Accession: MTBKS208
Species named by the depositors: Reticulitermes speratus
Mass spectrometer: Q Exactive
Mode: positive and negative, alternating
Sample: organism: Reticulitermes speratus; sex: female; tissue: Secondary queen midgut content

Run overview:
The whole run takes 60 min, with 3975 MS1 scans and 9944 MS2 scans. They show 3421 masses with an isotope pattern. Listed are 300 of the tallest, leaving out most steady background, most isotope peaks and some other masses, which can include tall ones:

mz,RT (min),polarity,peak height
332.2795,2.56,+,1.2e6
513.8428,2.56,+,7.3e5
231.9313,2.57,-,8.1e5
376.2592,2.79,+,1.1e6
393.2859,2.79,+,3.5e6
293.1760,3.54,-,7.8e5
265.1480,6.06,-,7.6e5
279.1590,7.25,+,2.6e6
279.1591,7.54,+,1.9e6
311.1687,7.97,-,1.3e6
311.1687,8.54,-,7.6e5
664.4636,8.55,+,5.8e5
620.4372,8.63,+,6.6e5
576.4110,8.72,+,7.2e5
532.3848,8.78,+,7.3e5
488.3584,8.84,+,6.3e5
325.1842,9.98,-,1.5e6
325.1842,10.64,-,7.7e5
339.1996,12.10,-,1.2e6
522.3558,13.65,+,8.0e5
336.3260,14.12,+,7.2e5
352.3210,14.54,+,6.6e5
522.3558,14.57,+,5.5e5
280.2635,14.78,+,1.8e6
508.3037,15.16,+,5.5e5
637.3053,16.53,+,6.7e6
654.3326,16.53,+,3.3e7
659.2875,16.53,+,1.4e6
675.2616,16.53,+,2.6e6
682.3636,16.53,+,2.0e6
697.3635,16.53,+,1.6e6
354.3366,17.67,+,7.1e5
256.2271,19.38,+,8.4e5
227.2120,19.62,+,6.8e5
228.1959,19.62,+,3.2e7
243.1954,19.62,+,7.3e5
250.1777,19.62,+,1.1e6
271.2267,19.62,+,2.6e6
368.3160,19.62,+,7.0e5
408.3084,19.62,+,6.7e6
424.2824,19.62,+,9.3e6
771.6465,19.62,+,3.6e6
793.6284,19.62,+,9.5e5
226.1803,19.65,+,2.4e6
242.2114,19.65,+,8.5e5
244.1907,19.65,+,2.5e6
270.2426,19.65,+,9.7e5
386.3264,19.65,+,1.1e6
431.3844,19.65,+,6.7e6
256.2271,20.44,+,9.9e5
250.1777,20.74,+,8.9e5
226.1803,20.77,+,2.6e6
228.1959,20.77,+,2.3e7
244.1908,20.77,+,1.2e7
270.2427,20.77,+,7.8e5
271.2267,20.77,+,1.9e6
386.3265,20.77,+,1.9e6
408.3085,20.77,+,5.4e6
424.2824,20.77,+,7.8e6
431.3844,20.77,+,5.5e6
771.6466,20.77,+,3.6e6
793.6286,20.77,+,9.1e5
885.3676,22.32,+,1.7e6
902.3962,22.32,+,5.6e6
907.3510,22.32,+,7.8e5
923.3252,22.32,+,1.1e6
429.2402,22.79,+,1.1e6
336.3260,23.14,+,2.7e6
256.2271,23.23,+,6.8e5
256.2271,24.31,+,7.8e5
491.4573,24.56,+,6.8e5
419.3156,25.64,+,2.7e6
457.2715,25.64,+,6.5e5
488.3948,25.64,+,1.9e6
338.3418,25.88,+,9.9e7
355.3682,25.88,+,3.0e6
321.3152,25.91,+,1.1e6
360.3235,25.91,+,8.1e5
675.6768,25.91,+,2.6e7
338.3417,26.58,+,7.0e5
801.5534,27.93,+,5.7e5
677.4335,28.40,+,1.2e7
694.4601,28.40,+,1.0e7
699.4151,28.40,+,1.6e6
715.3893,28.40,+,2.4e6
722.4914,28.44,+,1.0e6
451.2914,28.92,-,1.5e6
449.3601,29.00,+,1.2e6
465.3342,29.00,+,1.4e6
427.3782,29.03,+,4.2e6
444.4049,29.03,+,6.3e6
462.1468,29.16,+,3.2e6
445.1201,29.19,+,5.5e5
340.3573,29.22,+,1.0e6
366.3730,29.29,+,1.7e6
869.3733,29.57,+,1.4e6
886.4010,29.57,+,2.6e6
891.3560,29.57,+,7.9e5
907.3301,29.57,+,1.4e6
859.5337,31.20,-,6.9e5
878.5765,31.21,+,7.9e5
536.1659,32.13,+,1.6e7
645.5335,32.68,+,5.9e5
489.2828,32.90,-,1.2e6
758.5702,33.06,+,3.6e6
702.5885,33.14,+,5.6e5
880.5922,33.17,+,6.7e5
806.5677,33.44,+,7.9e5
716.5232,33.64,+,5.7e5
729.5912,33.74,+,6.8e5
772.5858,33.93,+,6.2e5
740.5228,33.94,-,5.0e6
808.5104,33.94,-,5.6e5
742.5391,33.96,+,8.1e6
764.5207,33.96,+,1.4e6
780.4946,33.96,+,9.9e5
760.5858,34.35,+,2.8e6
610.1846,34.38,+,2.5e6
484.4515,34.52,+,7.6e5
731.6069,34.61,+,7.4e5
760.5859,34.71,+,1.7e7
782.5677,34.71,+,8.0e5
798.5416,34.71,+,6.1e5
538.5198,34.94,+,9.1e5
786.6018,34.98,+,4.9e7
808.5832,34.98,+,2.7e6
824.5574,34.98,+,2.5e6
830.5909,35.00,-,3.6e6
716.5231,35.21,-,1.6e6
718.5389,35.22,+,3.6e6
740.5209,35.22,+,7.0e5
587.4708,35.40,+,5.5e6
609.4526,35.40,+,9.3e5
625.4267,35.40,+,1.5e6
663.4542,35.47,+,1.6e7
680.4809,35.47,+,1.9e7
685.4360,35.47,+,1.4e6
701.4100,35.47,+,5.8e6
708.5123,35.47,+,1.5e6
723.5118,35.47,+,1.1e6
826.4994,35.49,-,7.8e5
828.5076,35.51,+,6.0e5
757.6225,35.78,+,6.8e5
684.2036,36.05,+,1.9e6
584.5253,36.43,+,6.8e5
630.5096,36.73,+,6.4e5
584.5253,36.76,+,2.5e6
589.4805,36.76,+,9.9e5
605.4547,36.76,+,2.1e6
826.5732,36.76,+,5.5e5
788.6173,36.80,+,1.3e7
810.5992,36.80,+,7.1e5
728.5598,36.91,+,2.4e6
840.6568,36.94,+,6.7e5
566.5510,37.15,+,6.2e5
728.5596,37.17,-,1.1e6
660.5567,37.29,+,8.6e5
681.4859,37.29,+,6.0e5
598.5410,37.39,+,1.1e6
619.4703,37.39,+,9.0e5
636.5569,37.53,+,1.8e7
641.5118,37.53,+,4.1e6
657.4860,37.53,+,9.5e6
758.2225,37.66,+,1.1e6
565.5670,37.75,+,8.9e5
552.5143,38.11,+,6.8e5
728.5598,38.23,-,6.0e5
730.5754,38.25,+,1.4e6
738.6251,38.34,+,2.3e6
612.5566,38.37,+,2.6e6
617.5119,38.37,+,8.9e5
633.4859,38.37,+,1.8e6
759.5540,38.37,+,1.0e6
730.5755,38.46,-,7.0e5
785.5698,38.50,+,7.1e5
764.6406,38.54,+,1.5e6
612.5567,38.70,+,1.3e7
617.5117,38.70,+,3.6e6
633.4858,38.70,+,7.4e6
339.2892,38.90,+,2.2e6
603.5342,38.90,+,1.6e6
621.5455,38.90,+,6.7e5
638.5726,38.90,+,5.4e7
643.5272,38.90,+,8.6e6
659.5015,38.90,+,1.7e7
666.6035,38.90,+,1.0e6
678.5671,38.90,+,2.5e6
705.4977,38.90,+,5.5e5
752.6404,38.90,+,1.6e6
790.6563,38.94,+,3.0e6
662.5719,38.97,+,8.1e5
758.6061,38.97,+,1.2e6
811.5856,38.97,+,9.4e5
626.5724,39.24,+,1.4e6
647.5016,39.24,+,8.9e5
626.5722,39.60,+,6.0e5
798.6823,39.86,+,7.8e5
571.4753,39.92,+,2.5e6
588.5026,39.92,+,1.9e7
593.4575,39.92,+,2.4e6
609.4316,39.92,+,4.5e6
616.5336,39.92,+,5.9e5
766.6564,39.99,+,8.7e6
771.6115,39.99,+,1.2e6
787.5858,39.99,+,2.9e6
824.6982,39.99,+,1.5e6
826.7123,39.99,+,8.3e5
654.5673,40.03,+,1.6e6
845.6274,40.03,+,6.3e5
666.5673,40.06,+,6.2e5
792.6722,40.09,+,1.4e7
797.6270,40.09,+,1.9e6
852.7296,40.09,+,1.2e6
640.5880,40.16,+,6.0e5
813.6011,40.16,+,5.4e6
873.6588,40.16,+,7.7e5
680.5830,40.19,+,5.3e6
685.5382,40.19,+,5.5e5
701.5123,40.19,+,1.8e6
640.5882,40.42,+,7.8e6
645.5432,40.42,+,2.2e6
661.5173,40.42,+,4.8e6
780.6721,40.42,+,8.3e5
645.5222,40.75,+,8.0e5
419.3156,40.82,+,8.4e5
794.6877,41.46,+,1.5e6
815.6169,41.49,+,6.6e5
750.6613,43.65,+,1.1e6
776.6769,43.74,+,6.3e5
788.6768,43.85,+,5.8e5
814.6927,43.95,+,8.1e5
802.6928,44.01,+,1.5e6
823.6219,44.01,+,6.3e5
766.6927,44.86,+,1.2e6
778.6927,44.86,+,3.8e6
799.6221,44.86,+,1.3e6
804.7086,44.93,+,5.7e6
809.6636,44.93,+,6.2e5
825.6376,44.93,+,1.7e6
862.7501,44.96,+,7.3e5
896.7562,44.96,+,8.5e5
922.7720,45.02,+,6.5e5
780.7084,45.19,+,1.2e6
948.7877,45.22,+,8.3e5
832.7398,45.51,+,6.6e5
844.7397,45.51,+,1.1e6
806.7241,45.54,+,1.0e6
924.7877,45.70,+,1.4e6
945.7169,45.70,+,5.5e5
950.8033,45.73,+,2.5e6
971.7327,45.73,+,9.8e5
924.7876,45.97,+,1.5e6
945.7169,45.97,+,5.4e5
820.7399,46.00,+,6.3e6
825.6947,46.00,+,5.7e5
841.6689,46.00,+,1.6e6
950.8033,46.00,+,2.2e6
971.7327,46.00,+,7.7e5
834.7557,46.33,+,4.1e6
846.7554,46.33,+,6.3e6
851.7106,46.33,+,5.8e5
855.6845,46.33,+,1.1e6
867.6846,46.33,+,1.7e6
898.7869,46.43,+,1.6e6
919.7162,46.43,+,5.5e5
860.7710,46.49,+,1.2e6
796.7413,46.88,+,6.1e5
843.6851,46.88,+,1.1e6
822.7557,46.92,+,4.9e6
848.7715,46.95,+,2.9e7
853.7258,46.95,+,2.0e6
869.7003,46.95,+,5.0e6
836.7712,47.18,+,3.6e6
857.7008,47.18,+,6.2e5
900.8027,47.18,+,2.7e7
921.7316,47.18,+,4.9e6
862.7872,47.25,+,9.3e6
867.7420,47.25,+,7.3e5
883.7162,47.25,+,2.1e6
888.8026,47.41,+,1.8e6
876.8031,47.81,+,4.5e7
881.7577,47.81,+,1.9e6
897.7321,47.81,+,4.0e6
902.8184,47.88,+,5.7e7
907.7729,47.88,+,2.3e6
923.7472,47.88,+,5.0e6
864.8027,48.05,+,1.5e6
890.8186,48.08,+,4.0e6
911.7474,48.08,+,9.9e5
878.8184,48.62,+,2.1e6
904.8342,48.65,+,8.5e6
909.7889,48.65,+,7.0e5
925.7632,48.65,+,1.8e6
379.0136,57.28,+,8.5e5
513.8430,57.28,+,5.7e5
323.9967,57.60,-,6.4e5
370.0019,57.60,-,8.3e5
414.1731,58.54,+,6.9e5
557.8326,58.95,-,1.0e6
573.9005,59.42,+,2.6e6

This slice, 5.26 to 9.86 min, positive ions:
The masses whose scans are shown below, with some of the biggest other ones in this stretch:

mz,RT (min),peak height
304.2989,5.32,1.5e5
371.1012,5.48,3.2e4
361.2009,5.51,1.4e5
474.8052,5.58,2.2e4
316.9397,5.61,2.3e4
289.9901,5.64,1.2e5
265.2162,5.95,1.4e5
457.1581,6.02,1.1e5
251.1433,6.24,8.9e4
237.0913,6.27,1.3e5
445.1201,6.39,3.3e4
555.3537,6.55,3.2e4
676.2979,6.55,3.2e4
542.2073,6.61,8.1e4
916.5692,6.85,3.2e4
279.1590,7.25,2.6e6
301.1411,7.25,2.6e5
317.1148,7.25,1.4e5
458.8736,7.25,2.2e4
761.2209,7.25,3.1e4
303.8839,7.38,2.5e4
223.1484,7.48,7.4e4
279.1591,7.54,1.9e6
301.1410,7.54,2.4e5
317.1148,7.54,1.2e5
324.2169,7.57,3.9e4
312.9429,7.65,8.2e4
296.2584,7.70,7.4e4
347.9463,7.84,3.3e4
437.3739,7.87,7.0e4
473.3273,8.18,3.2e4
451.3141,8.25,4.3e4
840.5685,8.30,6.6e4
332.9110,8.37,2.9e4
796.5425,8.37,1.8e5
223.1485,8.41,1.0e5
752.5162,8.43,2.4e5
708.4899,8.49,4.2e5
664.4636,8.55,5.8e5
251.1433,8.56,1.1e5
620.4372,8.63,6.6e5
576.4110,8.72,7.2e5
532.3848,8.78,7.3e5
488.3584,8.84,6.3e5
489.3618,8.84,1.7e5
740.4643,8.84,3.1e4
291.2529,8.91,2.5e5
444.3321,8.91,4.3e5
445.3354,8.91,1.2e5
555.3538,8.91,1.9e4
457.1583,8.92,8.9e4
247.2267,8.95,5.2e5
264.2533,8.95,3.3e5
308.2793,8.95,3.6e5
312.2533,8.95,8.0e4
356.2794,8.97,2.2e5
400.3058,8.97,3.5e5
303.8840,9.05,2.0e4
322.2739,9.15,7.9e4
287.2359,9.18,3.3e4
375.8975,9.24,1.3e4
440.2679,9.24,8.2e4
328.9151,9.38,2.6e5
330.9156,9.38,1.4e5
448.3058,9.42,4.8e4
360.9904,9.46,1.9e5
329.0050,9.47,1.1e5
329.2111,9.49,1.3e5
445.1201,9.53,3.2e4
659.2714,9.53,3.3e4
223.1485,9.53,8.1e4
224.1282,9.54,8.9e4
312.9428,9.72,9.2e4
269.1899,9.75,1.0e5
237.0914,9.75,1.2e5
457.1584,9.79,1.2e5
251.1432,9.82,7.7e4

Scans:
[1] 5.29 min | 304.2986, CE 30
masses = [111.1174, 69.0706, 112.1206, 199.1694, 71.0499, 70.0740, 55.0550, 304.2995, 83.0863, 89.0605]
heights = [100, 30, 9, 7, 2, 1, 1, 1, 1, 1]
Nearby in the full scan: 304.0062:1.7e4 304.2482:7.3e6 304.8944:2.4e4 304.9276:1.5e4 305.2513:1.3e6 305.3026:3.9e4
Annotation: Tentative composition C21H38N+. The spectrum may be mixed.
Peaks: 304.2995 = C21H38N+ (precursor) | 111.1174 = C8H15+ | 69.0706 = C5H9+

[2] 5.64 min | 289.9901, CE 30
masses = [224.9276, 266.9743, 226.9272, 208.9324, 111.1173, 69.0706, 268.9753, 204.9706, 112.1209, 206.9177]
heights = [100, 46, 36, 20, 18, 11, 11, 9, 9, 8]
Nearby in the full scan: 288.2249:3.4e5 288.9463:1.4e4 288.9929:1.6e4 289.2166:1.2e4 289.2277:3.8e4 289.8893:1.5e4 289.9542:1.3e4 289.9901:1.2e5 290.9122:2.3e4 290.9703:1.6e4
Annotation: Reads as inorganic or metal-containing ion.

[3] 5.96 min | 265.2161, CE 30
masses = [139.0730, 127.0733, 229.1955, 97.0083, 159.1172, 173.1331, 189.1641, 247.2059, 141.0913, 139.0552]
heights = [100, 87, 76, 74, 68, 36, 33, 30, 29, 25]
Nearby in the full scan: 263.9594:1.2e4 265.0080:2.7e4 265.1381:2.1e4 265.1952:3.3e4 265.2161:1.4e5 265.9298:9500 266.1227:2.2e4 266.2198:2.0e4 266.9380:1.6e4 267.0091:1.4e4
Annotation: Tentative composition C17H29O2+. Much of the strong signal is not assigned to this ion.

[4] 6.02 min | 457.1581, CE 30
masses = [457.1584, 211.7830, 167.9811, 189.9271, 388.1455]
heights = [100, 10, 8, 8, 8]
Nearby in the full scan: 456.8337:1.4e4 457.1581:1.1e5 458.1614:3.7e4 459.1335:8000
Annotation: The ion is C21H26N2NaO8+. This ion alone may not settle the call.

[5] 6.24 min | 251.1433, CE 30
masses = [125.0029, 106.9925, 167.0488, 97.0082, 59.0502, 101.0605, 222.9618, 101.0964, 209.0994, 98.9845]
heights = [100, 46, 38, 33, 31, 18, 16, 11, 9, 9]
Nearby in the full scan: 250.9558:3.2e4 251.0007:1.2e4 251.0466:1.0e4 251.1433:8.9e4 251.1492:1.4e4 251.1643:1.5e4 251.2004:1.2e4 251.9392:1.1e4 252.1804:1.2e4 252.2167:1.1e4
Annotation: No annotation. The spectrum may be mixed.

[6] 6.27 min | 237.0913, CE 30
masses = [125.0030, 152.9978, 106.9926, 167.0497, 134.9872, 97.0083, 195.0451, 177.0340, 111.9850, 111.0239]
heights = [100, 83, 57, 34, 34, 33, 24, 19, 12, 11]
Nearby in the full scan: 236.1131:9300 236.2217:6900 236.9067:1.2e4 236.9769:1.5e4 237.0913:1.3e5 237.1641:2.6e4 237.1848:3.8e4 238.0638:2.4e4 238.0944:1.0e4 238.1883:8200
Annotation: Neutral losses: C3H6 to 195.0451.

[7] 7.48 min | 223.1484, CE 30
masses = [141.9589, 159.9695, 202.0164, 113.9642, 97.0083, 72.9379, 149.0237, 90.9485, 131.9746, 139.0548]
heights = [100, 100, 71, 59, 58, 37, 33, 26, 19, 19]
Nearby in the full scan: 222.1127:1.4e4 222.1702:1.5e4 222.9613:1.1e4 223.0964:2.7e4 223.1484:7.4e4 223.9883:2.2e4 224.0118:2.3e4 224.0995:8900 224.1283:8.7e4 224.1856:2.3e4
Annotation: Unassigned.

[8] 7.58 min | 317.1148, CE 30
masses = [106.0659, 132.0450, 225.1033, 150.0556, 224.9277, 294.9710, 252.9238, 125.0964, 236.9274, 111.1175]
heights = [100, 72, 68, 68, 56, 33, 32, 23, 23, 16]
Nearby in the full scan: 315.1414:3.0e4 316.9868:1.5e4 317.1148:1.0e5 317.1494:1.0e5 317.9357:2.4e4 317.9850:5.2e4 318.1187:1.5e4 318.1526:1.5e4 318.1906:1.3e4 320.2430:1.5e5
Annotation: The ion is C16H22KO4+. This ion alone may not settle the call. Much of the strong signal is not assigned to this ion. The spectrum may be mixed.

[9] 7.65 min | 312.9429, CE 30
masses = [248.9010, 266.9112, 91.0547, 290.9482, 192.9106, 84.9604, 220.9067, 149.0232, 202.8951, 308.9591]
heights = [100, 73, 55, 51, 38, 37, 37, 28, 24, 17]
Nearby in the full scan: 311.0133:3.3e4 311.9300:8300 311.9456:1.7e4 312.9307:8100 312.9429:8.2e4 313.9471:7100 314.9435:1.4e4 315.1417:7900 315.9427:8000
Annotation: Reads as inorganic or metal-containing ion.

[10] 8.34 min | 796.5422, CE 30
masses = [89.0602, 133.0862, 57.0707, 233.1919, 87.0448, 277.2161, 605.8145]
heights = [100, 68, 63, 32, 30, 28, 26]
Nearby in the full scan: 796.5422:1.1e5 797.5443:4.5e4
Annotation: Likely formula C40H74O14 ([M+NH4]+, ion C40H78NO14+).
Peaks: 277.2161 = C18H29O2+ | 133.0862 = C6H13O3+ | 89.0602 = C4H9O2+ | 87.0448 = C4H7O2+ | 57.0707 = C4H9+
Possible structures for C40H74O14 [M+NH4]+ (probability): Triton X-100.13, CC(C)(C)CC(C)(C)c1ccc(OCCOCCOCCOCCOCCOCCOCCOCCOCCOCCOCCOCCOCCO)cc1 0.49 | CCCCCCCCc1ccc(OCCOCCOCCOCCOCCOCCOCCOCCOCCOCCOCCOCCOCCO)cc1 0.20 | something else 0.31

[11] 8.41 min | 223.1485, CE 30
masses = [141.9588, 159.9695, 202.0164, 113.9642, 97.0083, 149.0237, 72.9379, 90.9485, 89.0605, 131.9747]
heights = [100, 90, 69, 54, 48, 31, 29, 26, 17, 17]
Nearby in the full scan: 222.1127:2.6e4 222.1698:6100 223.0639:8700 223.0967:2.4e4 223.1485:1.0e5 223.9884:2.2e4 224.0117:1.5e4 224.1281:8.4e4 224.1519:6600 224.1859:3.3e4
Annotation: Unknown.

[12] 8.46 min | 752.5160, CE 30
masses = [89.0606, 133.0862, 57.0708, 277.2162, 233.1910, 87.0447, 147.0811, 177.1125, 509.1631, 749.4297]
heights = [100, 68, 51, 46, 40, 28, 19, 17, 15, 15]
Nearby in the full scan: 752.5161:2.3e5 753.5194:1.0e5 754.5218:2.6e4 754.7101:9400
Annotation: [M+NH4]+ of C38H70O13, probably CC(C)(C)CC(C)(C)c1ccc(OCCOCCOCCOCCOCCOCCOCCOCCOCCOCCOCCOCCO)cc1. Likely class: Benzene and substituted derivatives.
Peaks: 277.2162 = C18H29O2+ from *CCOCCOc1ccc(C(C)(C)CC(C)(C)C)cc1 | 233.1910 = C16H25O+ from *CCOc1ccc(C(C)(C)CC(C)(C)C)cc1 | 177.1125 = C8H17O4+ from *CCOCCOCCOCCO | 147.0811 = C10H11O+ | 133.0862 = C6H13O3+ from *CCOCCOCCO | 89.0606 = C4H9O2+ from *CCOCCO | 87.0447 = C4H7O2+ | 57.0708 = C4H9+ from *C(C)(C)C
Possible structures for C38H70O13 [M+NH4]+ (probability): CC(C)(C)CC(C)(C)c1ccc(OCCOCCOCCOCCOCCOCCOCCOCCOCCOCCOCCOCCO)cc1 0.73 | CCCCCCCCc1ccc(OCCOCCOCCOCCOCCOCCOCCOCCOCCOCCOCCOCCO)cc1 0.04 | something else 0.23

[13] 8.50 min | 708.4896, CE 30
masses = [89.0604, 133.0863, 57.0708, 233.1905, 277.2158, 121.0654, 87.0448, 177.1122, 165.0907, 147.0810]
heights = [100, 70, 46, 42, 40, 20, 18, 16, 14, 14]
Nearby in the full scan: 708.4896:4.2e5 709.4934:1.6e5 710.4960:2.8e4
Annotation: [M+NH4]+ of C36H66O12, probably Octoxynol-11, CC(C)(C)CC(C)(C)c1ccc(OCCOCCOCCOCCOCCOCCOCCOCCOCCOCCOCCO)cc1.
Peaks: 233.1905 = C16H25O+ from *CCOc1ccc(C(C)(C)CC(C)(C)C)cc1 | 177.1122 = C8H17O4+ from *CCOCCOCCOCCO | 165.0907 = C10H13O2+ | 147.0810 = C10H11O+ | 133.0863 = C6H13O3+ from *CCOCCOCCO | 121.0654 = C8H9O+ | 89.0604 = C4H9O2+ from *CCOCCO | 87.0448 = C4H7O2+ | 57.0708 = C4H9+ from *C(C)(C)C
Possible structures for C36H66O12 [M+NH4]+ (probability): Octoxynol-11, CC(C)(C)CC(C)(C)c1ccc(OCCOCCOCCOCCOCCOCCOCCOCCOCCOCCOCCO)cc1 0.75 | CCCCCCCCc1ccc(OCCOCCOCCOCCOCCOCCOCCOCCOCCOCCOCCO)cc1 0.03 | something else 0.22

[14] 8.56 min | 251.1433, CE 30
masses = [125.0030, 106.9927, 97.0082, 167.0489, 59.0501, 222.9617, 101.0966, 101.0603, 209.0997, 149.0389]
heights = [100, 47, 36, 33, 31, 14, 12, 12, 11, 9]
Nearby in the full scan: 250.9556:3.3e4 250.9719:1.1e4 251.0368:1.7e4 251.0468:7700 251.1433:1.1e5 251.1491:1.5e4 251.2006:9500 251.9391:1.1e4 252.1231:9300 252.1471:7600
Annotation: No confident match or formula.

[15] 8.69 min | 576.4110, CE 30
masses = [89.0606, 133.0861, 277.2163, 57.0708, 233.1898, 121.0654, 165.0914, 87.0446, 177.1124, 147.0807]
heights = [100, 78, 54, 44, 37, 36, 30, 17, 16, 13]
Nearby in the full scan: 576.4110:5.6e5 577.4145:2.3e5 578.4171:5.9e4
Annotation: [M+NH4]+ of C30H54O9, probably Anapoe-X-114, CC(C)(C)CC(C)(C)c1ccc(OCCOCCOCCOCCOCCOCCOCCOCCO)cc1.
Peaks: 277.2163 = C18H29O2+ from *CCOCCOc1ccc(C(C)(C)CC(C)(C)C)cc1 | 233.1898 = C16H25O+ from *CCOc1ccc(C(C)(C)CC(C)(C)C)cc1 | 177.1124 = C8H17O4+ from *CCOCCOCCOCCO | 165.0914 = C10H13O2+ | 147.0807 = C10H11O+ | 133.0861 = C6H13O3+ from *CCOCCOCCO | 121.0654 = C8H9O+ | 89.0606 = C4H9O2+ from *CCOCCO | 87.0446 = C4H7O2+ | 57.0708 = C4H9+ from *C(C)(C)C
Possible structures for C30H54O9 [M+NH4]+ (probability): Anapoe-X-114, CC(C)(C)CC(C)(C)c1ccc(OCCOCCOCCOCCOCCOCCOCCOCCO)cc1 0.71 | something else 0.29

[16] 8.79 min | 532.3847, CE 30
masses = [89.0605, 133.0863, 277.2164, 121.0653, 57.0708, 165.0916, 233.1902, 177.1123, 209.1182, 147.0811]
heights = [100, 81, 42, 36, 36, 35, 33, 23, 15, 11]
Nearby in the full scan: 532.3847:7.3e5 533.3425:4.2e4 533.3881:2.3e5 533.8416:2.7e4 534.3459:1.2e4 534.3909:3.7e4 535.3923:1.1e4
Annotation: Tentatively CC(C)(C)CC(C)(C)c1ccc(OCCOCCOCCOCCOCCOCCOCCO)cc1 (C28H50O8, [M+NH4]+).
Peaks: 277.2164 = C18H29O2+ | 233.1902 = C16H25O+ | 209.1182 = C12H17O3+ | 165.0916 = C10H13O2+ | 147.0811 = C10H11O+ | 121.0653 = C8H9O+ | 57.0708 = C4H9+
Possible structures for C28H50O8 [M+NH4]+ (probability): CC(C)(C)CC(C)(C)c1ccc(OCCOCCOCCOCCOCCOCCOCCO)cc1 0.70 | something else 0.30

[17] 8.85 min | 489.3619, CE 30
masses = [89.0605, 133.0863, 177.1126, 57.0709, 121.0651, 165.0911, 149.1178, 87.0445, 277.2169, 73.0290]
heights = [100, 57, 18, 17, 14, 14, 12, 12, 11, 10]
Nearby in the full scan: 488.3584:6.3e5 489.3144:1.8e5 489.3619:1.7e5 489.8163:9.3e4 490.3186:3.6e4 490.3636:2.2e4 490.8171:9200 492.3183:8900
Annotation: [M+NH4]+ of C26H46O7, probably CC(C)(C)CC(C)(C)c1ccc(OCCOCCOCCOCCOCCOCCO)cc1. The selected precursor is its M+1 isotope peak. The spectrum may be mixed.

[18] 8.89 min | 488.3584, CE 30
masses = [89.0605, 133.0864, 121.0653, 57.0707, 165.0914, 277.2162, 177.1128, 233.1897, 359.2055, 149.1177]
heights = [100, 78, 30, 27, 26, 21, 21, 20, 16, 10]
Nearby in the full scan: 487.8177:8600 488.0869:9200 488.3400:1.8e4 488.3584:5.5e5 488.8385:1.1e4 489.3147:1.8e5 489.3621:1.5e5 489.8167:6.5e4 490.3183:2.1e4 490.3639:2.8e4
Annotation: [M+NH4]+ of C26H46O7, probably CC(C)(C)CC(C)(C)c1ccc(OCCOCCOCCOCCOCCOCCO)cc1.
Peaks: 233.1897 = C16H25O+ from *CCOc1ccc(C(C)(C)CC(C)(C)C)cc1 | 165.0914 = C10H13O2+ | 149.1177 = C7H17O3+ | 121.0653 = C8H9O+ | 57.0707 = C4H9+ from *C(C)(C)C
Possible structures for C26H46O7 [M+NH4]+ (probability): CC(C)(C)CC(C)(C)c1ccc(OCCOCCOCCOCCOCCOCCO)cc1 0.76 | something else 0.24

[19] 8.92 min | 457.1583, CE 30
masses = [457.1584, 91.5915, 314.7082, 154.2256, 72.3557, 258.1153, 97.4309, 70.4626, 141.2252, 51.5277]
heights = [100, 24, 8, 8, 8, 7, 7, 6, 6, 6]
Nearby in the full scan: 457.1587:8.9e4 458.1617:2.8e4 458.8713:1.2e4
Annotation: The ion is C21H26N2NaO8+. This ion alone may not settle the call.

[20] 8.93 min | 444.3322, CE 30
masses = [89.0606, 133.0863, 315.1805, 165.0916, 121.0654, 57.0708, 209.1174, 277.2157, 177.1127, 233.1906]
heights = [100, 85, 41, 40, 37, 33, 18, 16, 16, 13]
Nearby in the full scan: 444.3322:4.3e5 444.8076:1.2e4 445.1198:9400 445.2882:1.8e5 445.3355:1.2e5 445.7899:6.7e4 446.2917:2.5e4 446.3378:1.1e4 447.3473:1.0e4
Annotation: [M+NH4]+ of C24H42O6, probably CC(C)(C)CC(C)(C)c1ccc(OCCOCCOCCOCCOCCO)cc1. Likely class: Benzene and substituted derivatives.
Peaks: 315.1805 = C16H27O6+ from *c1ccc(OCCOCCOCCOCCOCCO)cc1 | 233.1906 = C16H25O+ from *CCOc1ccc(C(C)(C)CC(C)(C)C)cc1 | 209.1174 = C12H17O3+ | 165.0916 = C10H13O2+ | 121.0654 = C8H9O+ | 57.0708 = C4H9+ from *C(C)(C)C
Possible structures for C24H42O6 [M+NH4]+ (probability): CC(C)(C)CC(C)(C)c1ccc(OCCOCCOCCOCCOCCO)cc1 0.74 | something else 0.26

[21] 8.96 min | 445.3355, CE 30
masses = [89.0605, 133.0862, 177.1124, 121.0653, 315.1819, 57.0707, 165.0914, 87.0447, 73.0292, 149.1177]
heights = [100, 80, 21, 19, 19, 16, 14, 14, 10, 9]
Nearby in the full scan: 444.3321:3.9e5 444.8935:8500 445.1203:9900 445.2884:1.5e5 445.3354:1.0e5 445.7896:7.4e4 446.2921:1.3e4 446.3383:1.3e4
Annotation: [M+NH4]+ of C24H42O6, probably CC(C)(C)CC(C)(C)c1ccc(OCCOCCOCCOCCOCCO)cc1. The selected precursor is its M+1 isotope peak. The spectrum may be mixed.

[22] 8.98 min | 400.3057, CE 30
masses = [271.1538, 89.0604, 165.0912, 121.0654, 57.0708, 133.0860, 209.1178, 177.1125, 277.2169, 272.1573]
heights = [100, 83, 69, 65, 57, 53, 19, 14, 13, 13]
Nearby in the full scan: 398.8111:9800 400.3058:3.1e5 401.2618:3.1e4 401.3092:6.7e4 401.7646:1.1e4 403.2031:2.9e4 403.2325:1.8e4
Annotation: The ion is C22H42NO5+.
Peaks: 209.1178 = C12H17O3+ | 165.0912 = C10H13O2+ | 121.0654 = C8H9O+ | 57.0708 = C4H9+

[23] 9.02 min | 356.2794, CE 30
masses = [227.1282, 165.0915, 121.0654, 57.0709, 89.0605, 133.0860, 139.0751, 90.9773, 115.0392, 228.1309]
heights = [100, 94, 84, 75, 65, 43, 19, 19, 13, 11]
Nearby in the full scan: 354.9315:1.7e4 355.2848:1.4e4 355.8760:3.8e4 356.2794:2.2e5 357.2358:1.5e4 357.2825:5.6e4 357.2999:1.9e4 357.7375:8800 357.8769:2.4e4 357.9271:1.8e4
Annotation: [M+NH4]+ of C20H34O4, probably CC(C)(C)CC(C)(C)c1ccc(OCCOCCOCCO)cc1.
Peaks: 227.1282 = C12H19O4+ from *c1ccc(OCCOCCOCCO)cc1 | 165.0915 = C10H13O2+ | 139.0751 = C8H11O2+ | 121.0654 = C8H9O+ | 115.0392 = C5H7O3+ | 57.0709 = C4H9+ from *C(C)(C)C
Possible structures for C20H34O4 [M+NH4]+ (probability): CC(C)(C)CC(C)(C)c1ccc(OCCOCCOCCO)cc1 0.71 | something else 0.29

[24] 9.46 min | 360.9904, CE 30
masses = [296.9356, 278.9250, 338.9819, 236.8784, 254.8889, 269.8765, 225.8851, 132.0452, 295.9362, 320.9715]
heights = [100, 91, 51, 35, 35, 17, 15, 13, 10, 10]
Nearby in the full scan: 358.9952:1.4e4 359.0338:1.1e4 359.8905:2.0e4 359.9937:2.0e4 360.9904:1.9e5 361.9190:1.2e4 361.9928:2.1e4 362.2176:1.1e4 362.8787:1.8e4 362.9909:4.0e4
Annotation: Reads as inorganic or metal-containing ion.

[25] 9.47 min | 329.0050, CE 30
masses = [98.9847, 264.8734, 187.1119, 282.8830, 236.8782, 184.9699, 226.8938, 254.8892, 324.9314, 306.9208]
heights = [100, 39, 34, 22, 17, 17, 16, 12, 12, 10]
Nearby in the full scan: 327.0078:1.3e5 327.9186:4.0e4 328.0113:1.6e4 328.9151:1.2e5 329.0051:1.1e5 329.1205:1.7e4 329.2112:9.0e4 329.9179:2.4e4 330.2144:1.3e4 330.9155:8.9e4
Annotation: Reads as inorganic or metal-containing ion. The spectrum may be mixed.

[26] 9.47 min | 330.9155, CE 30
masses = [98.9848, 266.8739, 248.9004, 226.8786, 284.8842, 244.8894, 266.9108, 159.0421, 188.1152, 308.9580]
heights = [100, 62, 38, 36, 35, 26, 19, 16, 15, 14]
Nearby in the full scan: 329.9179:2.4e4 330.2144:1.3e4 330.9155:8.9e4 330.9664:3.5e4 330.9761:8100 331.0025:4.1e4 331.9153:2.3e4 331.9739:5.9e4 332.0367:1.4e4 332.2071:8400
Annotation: Reads as inorganic or metal-containing ion. The spectrum may be mixed.

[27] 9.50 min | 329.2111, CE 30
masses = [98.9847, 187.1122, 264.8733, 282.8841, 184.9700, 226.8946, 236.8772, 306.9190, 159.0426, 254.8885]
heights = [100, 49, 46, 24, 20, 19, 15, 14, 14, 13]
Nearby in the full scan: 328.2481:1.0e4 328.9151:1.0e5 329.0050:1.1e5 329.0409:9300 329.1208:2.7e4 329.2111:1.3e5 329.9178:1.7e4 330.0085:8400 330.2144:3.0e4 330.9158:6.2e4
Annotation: Tentative composition C21H29O3+. A better scan would help confirm this. Much of the strong signal is not assigned to this ion. The spectrum may be mixed.

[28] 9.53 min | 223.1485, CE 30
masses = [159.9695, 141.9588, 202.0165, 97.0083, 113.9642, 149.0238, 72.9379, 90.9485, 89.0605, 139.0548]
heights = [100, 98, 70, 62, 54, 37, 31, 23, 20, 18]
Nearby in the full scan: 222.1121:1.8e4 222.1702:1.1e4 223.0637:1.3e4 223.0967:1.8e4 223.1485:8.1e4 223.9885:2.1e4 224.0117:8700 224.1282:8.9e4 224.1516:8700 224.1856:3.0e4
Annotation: Unknown.

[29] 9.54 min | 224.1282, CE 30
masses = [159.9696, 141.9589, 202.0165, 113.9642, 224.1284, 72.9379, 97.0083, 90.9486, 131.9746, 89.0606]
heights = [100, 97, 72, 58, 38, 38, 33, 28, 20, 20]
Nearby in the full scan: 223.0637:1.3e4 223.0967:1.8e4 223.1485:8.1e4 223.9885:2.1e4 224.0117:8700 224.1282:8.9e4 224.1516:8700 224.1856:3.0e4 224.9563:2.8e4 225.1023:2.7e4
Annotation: Tentative composition C12H18NO3+. The call may need more than this one scan. Much of the strong signal is not assigned to this ion.

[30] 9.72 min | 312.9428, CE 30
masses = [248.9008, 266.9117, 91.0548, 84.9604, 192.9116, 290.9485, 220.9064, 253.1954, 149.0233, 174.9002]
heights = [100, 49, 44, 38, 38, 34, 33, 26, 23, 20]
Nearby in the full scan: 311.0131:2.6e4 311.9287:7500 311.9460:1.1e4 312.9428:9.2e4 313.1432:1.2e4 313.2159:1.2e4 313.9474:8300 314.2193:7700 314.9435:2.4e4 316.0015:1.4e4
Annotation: Reads as inorganic or metal-containing ion.

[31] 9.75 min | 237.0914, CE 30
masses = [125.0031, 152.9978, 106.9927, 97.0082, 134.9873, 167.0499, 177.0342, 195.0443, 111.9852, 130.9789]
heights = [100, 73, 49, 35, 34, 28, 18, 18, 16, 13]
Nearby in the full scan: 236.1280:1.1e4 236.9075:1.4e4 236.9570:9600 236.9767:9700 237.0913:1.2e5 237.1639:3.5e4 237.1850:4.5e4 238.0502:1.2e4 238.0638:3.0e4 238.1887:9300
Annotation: No annotation. The spectrum may be mixed.

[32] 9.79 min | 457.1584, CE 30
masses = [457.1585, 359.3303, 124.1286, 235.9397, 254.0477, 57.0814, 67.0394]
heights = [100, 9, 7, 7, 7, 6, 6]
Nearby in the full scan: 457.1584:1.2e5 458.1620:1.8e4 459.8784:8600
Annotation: The ion is C21H26N2NaO8+. This ion alone may not settle the call.

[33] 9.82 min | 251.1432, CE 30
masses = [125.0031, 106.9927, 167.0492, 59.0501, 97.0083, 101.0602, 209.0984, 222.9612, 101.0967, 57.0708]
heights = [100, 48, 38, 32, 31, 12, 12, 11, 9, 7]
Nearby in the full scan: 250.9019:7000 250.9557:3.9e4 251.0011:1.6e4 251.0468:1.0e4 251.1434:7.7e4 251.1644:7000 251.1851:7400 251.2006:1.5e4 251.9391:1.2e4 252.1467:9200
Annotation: Unassigned. The spectrum may be mixed.

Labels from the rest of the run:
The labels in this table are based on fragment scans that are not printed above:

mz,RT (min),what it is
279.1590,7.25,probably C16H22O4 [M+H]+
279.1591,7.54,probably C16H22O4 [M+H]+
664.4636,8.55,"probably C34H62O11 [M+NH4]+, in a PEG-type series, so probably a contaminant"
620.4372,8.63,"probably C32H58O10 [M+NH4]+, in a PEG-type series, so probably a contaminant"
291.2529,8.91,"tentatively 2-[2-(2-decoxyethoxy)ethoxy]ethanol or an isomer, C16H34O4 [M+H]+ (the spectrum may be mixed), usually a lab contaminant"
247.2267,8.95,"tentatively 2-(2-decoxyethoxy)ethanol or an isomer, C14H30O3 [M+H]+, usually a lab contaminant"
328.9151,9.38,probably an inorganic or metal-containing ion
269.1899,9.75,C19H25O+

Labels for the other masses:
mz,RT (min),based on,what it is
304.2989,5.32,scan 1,tentatively C21H38N+ (the spectrum may be mixed)
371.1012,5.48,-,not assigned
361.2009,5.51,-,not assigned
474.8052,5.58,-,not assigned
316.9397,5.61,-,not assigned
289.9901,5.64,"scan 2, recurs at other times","probably an inorganic or metal-containing ion (perhaps background, or a peak's tail)"
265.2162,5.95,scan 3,tentatively C17H29O2+ (the spectrum may be mixed)
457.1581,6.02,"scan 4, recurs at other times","probably C21H26N2NaO8+ (perhaps background, or a peak's tail)"
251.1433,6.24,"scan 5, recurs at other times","not assigned (perhaps background, or a peak's tail)"
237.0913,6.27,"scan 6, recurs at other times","not assigned (perhaps background, or a peak's tail)"
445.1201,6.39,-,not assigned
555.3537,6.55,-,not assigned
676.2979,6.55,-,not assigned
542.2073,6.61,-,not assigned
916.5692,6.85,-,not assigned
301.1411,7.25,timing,probably [M+Na]+ of the molecule that gives 279.1590 (C16H22O4)
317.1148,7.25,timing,probably [M+K]+ of the molecule that gives 279.1590 (C16H22O4)
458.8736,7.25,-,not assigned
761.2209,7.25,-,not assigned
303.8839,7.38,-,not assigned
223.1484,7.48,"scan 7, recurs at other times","not assigned (perhaps background, or a peak's tail)"
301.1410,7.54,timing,probably [M+Na]+ of the molecule that gives 279.1591 (C16H22O4)
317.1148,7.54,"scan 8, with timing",probably [M+K]+ of the molecule that gives 279.1591 (C16H22O4)
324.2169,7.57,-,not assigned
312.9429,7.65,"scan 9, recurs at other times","probably an inorganic or metal-containing ion (perhaps background, or a peak's tail)"
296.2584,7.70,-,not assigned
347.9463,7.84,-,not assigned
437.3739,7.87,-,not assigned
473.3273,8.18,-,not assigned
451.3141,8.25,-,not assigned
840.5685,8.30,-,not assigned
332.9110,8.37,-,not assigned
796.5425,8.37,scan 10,"probably C40H74O14 [M+NH4]+, in a PEG-type series, so probably a contaminant"
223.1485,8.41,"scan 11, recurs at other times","not assigned (perhaps background, or a peak's tail)"
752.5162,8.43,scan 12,"likely CC(C)(C)CC(C)(C)c1ccc(OCCOCCOCCOCCOCCOCCOCCOCCOCCOCCOCCOCCO)cc1, C38H70O13 [M+NH4]+, usually a lab contaminant"
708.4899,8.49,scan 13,"likely Octoxynol-11, C36H66O12 [M+NH4]+, usually a lab contaminant"
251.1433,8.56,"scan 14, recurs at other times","not assigned (perhaps background, or a peak's tail)"
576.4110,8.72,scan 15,"likely Anapoe-X-114, C30H54O9 [M+NH4]+, usually a lab contaminant"
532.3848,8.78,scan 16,"tentatively CC(C)(C)CC(C)(C)c1ccc(OCCOCCOCCOCCOCCOCCOCCO)cc1, C28H50O8 [M+NH4]+, usually a lab contaminant"
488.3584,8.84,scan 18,"likely CC(C)(C)CC(C)(C)c1ccc(OCCOCCOCCOCCOCCOCCO)cc1, C26H46O7 [M+NH4]+, usually a lab contaminant"
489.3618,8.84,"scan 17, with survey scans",probably an isotope peak of 488.3584
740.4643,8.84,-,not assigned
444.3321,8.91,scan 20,"likely CC(C)(C)CC(C)(C)c1ccc(OCCOCCOCCOCCOCCO)cc1, C24H42O6 [M+NH4]+, usually a lab contaminant"
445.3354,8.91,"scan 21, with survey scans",probably an isotope peak of 444.3321
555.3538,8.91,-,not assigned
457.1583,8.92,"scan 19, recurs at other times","probably C21H26N2NaO8+ (perhaps background, or a peak's tail)"
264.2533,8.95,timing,"probably [M+NH4]+ of the molecule that gives 247.2267 (tentatively 2-(2-decoxyethoxy)ethanol or an isomer), usually a lab contaminant"
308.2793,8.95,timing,"probably [M+NH4]+ of the molecule that gives 291.2529 (tentatively 2-[2-(2-decoxyethoxy)ethoxy]ethanol or an isomer), usually a lab contaminant"
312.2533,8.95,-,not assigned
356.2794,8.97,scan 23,"likely CC(C)(C)CC(C)(C)c1ccc(OCCOCCOCCO)cc1, C20H34O4 [M+NH4]+, usually a lab contaminant"
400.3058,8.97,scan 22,"C22H42NO5+, in a PEG-type series, so probably a contaminant"
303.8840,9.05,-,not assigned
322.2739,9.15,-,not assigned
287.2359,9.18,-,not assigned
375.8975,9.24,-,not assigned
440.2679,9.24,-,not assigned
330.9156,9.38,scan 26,probably an inorganic or metal-containing ion
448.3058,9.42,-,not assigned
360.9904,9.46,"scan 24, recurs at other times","probably an inorganic or metal-containing ion (perhaps background, or a peak's tail)"
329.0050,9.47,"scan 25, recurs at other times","probably an inorganic or metal-containing ion (perhaps background, or a peak's tail)"
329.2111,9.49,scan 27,tentatively C21H29O3+ (the spectrum may be mixed)
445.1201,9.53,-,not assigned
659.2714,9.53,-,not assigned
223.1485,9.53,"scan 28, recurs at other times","not assigned (perhaps background, or a peak's tail)"
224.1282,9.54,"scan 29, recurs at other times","tentatively C12H18NO3+ (the spectrum may be mixed) (perhaps background, or a peak's tail)"
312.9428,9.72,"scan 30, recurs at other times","probably an inorganic or metal-containing ion (perhaps background, or a peak's tail)"
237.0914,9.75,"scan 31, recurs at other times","not assigned (perhaps background, or a peak's tail)"
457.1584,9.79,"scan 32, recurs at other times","probably C21H26N2NaO8+ (perhaps background, or a peak's tail)"
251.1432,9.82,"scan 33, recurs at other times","not assigned (perhaps background, or a peak's tail)"

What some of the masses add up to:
- At 7.25 min, 3 masses probably come from one molecule, C16H22O4: 279.1590 [M+H]+, 301.1411 [M+Na]+ and 317.1148 [M+K]+.
- At 7.54 min, 3 masses probably come from one molecule, C16H22O4: 279.1591 [M+H]+, 301.1410 [M+Na]+ and 317.1148 [M+K]+.
- At 8.91 min, 2 masses probably come from one molecule, tentatively 2-[2-(2-decoxyethoxy)ethoxy]ethanol or an isomer (C16H34O4), usually a lab contaminant: 291.2529 [M+H]+ and 308.2793 [M+NH4]+.
- At 8.95 min, 2 masses probably come from one molecule, tentatively 2-(2-decoxyethoxy)ethanol or an isomer (C14H30O3), usually a lab contaminant: 247.2267 [M+H]+ and 264.2533 [M+NH4]+.